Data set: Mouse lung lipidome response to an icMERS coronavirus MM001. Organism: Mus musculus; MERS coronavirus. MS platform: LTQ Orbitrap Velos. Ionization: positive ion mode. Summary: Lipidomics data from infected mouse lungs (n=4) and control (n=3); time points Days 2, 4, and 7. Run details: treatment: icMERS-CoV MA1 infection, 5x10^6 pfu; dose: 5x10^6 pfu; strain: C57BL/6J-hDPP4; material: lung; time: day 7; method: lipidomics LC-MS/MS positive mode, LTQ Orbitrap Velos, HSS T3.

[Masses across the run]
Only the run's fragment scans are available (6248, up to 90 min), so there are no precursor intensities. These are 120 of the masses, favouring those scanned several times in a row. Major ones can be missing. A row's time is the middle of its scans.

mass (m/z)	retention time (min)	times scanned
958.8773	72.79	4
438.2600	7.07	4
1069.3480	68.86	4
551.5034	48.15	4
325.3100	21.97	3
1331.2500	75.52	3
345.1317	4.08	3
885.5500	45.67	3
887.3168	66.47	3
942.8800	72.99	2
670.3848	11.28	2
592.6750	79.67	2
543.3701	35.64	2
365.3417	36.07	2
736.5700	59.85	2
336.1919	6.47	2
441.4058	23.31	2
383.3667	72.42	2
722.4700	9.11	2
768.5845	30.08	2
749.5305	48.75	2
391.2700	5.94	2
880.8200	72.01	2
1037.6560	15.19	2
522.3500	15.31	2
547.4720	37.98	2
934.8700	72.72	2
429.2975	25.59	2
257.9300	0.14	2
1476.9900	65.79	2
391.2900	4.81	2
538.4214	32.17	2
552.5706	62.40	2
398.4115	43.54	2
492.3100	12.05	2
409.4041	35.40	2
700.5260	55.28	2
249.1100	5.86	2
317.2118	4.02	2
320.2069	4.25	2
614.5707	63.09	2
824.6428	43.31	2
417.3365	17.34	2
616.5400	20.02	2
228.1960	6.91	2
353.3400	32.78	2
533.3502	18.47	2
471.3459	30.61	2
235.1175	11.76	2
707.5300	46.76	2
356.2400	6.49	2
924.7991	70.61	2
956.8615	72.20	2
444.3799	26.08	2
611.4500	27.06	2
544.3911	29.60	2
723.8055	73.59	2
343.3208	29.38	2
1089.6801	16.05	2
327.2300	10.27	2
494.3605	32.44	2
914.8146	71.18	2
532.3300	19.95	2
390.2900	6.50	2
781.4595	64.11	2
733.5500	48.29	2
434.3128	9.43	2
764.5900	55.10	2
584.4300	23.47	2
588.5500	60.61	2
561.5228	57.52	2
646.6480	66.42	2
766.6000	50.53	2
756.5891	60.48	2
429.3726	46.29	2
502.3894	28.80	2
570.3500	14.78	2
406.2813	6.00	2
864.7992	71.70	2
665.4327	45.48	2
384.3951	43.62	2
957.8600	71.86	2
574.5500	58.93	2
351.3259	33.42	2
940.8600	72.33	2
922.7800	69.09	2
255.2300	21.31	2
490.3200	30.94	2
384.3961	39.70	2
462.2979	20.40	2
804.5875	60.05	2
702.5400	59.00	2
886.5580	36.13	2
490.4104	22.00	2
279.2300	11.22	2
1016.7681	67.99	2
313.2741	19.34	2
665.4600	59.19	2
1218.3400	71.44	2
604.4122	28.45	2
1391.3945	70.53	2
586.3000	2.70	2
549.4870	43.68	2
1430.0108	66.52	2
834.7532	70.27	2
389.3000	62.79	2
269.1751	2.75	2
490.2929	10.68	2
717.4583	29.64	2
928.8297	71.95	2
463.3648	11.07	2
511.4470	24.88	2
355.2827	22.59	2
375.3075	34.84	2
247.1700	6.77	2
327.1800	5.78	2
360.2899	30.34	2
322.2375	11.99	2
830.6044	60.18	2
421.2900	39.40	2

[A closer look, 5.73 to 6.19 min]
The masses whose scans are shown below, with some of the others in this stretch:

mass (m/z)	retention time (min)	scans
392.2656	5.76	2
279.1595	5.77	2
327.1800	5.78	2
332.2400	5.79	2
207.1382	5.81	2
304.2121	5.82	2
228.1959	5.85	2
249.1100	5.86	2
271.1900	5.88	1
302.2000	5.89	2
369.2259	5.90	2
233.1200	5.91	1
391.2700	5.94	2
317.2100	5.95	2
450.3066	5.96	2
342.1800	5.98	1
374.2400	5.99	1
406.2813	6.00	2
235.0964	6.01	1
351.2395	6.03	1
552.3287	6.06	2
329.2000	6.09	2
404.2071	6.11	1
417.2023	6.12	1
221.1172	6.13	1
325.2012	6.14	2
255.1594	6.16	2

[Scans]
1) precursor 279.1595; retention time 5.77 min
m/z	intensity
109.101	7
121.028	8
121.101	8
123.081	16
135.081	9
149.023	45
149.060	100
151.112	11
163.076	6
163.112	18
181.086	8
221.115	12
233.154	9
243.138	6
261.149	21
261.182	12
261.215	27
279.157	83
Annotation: Composition C16H23O4+; not identified further.
Assigned peaks:
109.101 C8H13+
121.028 C7H5O2+
121.101 C9H13+
123.081 C8H11O+
135.081 C9H11O+
149.023 C8H5O3+
149.060 C9H9O2+
151.112 C10H15O+
163.076 C10H11O2+
163.112 C11H15O+
181.086 C10H13O3+ loss of C6H10O
233.154 C15H21O2+ loss of CH2O2
243.138 C16H19O2+ loss of 2 H2O
261.149 C16H21O3+ loss of H2O
279.157 C16H23O4+ (precursor)

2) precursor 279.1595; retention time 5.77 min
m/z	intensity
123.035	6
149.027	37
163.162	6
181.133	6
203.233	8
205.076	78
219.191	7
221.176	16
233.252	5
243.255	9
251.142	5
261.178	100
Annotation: Composition C16H23O4+; not identified further. This scan alone may not settle the call. Much of the strong signal is not assigned to this ion.

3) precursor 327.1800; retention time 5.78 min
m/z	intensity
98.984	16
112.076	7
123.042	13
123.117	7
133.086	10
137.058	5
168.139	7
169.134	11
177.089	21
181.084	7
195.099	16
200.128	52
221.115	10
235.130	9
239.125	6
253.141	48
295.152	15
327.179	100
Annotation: Low-mass fragments fit 123.117 C9H15+.

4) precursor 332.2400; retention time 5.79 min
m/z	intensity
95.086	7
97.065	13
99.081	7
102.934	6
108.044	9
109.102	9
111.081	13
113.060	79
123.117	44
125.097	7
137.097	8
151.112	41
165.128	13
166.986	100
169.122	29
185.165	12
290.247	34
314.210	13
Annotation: Low-mass fragments fit 125.097 C8H13O+, 123.117 C9H15+, 109.102 C8H13+, 95.086 C7H11+.

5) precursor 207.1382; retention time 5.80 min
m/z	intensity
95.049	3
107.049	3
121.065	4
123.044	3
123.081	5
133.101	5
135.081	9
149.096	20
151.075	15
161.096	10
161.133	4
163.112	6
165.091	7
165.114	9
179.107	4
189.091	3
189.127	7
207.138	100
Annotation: C13H19O2+; most likely C13H18O2 as [M+H]+. No structure assigned.
Assigned peaks:
95.049 C6H7O+
107.049 C7H7O+
121.065 C8H9O+ loss of C5H10O
123.044 C7H7O2+ loss of C6H12
123.081 C8H11O+ loss of C5H8O
133.101 C10H13+ loss of C3H6O2
135.081 C9H11O+ loss of C4H8O
149.096 C10H13O+ loss of C3H6O
151.075 C9H11O2+ loss of C4H8
161.096 C11H13O+ loss of C2H6O
161.133 C12H17+ loss of CH2O2
163.112 C11H15O+ loss of C2H4O
165.091 C10H13O2+ loss of C3H6
179.107 C11H15O2+ loss of C2H4
189.127 C13H17O+ loss of H2O
207.138 C13H19O2+ (precursor)

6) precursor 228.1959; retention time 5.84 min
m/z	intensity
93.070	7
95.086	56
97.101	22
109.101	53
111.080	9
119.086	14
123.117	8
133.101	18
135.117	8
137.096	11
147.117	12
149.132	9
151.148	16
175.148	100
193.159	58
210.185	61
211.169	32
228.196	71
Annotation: Composition C13H26NO2+; not identified further.
Assigned peaks:
93.070 C7H9+
95.086 C7H11+
97.101 C7H13+
109.101 C8H13+
111.080 C7H11O+
119.086 C9H11+
123.117 C9H15+
133.101 C10H13+
135.117 C10H15+
147.117 C11H15+
149.132 C11H17+
151.148 C11H19+ loss of C2H7NO2
175.148 C13H19+ loss of 2 H2O + NH3
193.159 C13H21O+ loss of H2O + NH3
210.185 C13H24NO+ loss of H2O
211.169 C13H23O2+ loss of NH3
228.196 C13H26NO2+ (precursor)

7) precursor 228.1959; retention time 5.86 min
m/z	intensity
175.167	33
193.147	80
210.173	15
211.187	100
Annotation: Composition C13H26NO2+; not identified further. This scan alone may not settle the call. Much of the strong signal is not assigned to this ion.

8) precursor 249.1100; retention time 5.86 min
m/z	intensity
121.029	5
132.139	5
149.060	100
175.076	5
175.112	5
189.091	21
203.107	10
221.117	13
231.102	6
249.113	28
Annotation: Composition C14H17O4+; not identified further.
Assigned peaks:
121.029 C7H5O2+
149.060 C9H9O2+
175.076 C11H11O2+ loss of C3H6O2
175.112 C12H15O+ loss of C2H2O3
189.091 C12H13O2+ loss of C2H4O2
203.107 C13H15O2+ loss of CH2O2
221.117 C13H17O3+ loss of CO
231.102 C14H15O3+ loss of H2O
249.113 C14H17O4+ (precursor)

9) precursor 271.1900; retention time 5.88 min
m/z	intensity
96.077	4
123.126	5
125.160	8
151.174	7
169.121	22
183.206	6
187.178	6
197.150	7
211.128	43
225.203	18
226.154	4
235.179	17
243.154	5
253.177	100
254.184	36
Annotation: Ion formula probably C15H27O4+.

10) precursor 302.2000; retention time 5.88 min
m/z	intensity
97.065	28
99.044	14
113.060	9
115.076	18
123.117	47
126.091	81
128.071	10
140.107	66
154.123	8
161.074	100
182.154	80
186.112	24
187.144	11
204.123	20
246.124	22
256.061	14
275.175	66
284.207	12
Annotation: Low-mass fragments fit 123.117 C9H15+.

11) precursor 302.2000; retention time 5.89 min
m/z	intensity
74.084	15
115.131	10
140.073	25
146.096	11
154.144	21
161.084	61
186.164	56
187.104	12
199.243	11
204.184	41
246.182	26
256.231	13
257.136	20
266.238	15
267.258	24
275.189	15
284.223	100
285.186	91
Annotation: Neutral losses: HCN to 275.189.

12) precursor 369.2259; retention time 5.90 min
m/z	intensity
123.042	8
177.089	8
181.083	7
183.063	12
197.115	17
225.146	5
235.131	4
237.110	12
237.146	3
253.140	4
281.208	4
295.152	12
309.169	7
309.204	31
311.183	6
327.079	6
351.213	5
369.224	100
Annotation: Neutral losses: C2H4O2 to 309.204. Candidate ion formulas, none certain: C18H34NaO6+, score 0.12.

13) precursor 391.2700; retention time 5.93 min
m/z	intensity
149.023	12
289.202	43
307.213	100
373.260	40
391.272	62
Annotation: C21H35N4O3+; most likely C21H34N4O3 as [M+H]+. No structure assigned.
Structure candidates for C21H34N4O3 [M+H]+, most likely first:
13% CCCCC(=O)Nc1cc(NC(=O)CCCC)c(NC(=O)CCCC)cc1N (in silico)
5% CC(C)(C)C(=O)Nc1cc(NC(=O)C(C)(C)C)c(NC(=O)C(C)(C)C)cc1N (in silico)
82% other
Assigned peaks:
149.023 C8H5O3+
289.202 C16H25N4O+
307.213 C16H27N4O2+ loss of C5H8O
373.260 C21H33N4O2+ loss of H2O
391.272 C21H35N4O3+ (precursor)

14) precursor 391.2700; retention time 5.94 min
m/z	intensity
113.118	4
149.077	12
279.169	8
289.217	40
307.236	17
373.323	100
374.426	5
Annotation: Composition C21H35N4O3+; not identified further. This scan alone may not settle the call. Much of the strong signal is not assigned to this ion.

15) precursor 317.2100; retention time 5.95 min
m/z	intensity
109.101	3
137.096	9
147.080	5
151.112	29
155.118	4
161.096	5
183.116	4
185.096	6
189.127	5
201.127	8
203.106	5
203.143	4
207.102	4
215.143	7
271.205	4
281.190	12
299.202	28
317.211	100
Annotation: Composition C20H29O3+; not identified further.
Assigned peaks:
109.101 C8H13+
137.096 C9H13O+
147.080 C10H11O+
151.112 C10H15O+
161.096 C11H13O+
183.116 C14H15+
185.096 C13H13O+
189.127 C13H17O+
201.127 C14H17O+
203.106 C13H15O2+
203.143 C14H19O+
207.102 C12H15O3+
215.143 C15H19O+
271.205 C19H27O+ loss of CH2O2
281.190 C20H25O+ loss of 2 H2O
299.202 C20H27O2+ loss of H2O
317.211 C20H29O3+ (precursor)

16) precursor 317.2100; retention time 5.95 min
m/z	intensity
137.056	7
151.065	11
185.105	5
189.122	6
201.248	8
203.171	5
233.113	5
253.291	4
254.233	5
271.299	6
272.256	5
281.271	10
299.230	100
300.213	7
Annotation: Composition C20H29O3+; not identified further. This scan alone may not settle the call. Much of the strong signal is not assigned to this ion.

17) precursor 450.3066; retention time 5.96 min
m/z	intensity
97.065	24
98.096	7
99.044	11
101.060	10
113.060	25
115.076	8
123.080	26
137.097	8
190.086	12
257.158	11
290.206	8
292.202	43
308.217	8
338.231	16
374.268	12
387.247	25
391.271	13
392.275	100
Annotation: Low-mass fragments fit 137.097 C9H13O+, 98.096 C6H12N+.

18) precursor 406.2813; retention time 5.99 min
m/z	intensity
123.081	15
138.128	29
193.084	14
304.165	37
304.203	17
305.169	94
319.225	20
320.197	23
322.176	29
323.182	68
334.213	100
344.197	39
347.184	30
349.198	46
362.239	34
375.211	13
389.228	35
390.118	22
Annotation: Low-mass fragments fit 138.128 C9H16N+, 123.081 C8H11O+.

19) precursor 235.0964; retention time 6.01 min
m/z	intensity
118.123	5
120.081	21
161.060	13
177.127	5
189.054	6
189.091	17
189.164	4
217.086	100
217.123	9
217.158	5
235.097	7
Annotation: Formula C13H14O4 ([M+H]+), rings plus double bonds: 7. No structure assigned.
Assigned peaks:
161.060 C10H9O2+ loss of C3H6O2
189.054 C11H9O3+ loss of C2H6O
189.091 C12H13O2+ loss of CH2O2
217.086 C13H13O3+ loss of H2O
235.097 C13H15O4+ (precursor)

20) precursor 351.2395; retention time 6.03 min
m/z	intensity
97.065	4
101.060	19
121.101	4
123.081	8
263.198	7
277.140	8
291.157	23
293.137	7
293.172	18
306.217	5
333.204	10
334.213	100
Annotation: C18H31N4O3+ fits the precursor's mass; [M+H]+ of C18H30N4O3. Structure not assigned.
Assigned peaks:
97.065 C6H9O+
101.060 C5H9O2+
121.101 C9H13+
123.081 C8H11O+
291.157 C15H21N3O3+•
293.172 C15H23N3O3+•
306.217 C17H28N3O2+ loss of CH3NO
333.204 C18H27N3O3+•
334.213 C18H28N3O3+ loss of NH3

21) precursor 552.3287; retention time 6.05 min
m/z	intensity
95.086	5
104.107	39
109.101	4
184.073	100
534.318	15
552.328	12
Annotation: Tentatively the lipid LPC 18:2;O2 (C26H50NO9P, [M+H]+).
Assigned peaks:
95.086 C7H11+
104.107 C5H14NO+
109.101 C8H13+
184.073 C5H15NO4P+
534.318 C26H49NO8P+ loss of H2O
552.328 C26H51NO9P+ (precursor)

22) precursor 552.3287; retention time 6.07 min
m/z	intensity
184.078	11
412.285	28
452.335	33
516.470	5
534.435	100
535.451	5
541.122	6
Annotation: Composition C26H51NO9P+; not identified further. This scan alone may not settle the call. Much of the strong signal is not assigned to this ion.

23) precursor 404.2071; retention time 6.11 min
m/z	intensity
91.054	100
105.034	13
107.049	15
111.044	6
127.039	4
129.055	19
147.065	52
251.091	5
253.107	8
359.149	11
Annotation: Composition C22H30NO6+; not identified further.
Assigned peaks:
91.054 C7H7+
105.034 C7H5O+
107.049 C7H7O+
111.044 C6H7O2+
127.039 C6H7O3+
129.055 C6H9O3+
147.065 C6H11O4+
251.091 C13H15O5+
253.107 C13H17O5+
359.149 C20H23O6+ loss of C2H7N

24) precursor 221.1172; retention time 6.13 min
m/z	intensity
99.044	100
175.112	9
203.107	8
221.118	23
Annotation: Composition C13H17O3+; not identified further.
Assigned peaks:
99.044 C5H7O2+
175.112 C12H15O+ loss of CH2O2
203.107 C13H15O2+ loss of H2O
221.118 C13H17O3+ (precursor)

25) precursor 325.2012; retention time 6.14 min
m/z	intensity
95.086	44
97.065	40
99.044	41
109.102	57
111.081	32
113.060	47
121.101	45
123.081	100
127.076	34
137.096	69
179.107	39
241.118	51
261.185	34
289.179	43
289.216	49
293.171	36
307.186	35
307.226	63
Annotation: Neutral losses: CH2O2 + H2O to 261.185. Low-mass fragments fit 121.101 C9H13+, 109.102 C8H13+, 95.086 C7H11+.

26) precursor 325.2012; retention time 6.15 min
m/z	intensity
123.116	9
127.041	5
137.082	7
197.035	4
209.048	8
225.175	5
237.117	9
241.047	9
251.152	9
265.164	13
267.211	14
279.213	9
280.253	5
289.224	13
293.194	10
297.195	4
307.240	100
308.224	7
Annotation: Composition C18H29O5+; not identified further. This scan alone may not settle the call. Much of the strong signal is not assigned to this ion.

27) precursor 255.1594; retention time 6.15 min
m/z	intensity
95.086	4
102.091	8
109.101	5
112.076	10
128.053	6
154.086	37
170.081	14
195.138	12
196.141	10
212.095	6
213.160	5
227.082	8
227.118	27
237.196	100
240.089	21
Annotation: Ion formula probably C14H23O4+. This ion alone may not settle the call.

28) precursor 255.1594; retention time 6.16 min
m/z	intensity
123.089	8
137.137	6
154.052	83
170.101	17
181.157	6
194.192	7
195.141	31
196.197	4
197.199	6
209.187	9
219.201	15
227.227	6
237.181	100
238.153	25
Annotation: Ion formula probably C14H23O4+. This ion alone may not settle the call. Much of the strong signal is not assigned to this ion.

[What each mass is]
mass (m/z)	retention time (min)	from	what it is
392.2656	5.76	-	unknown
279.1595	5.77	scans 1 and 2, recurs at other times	C16H23O4+ (perhaps background, or a peak's tail)
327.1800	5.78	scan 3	unknown
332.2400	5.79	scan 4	unknown
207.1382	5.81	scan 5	probably C13H18O2 [M+H]+
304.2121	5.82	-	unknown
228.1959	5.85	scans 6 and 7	C13H26NO2+
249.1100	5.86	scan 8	C14H17O4+
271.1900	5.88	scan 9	tentatively C15H27O4+
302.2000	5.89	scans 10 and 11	unknown
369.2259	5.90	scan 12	unknown
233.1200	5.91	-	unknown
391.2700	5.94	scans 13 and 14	probably C21H34N4O3 [M+H]+
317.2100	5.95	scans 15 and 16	C20H29O3+
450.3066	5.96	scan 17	unknown
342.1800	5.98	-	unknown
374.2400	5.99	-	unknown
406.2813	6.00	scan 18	unknown
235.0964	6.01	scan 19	probably C13H14O4 [M+H]+
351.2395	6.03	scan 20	probably C18H30N4O3 [M+H]+
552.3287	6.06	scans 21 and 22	tentatively LPC 18:2;O2, C26H50NO9P [M+H]+
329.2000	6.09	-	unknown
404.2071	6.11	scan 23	C22H30NO6+
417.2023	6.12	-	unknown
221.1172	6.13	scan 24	C13H17O3+
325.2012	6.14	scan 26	probably C18H29O5+ (the spectrum may be mixed)
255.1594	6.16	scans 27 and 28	tentatively C14H23O4+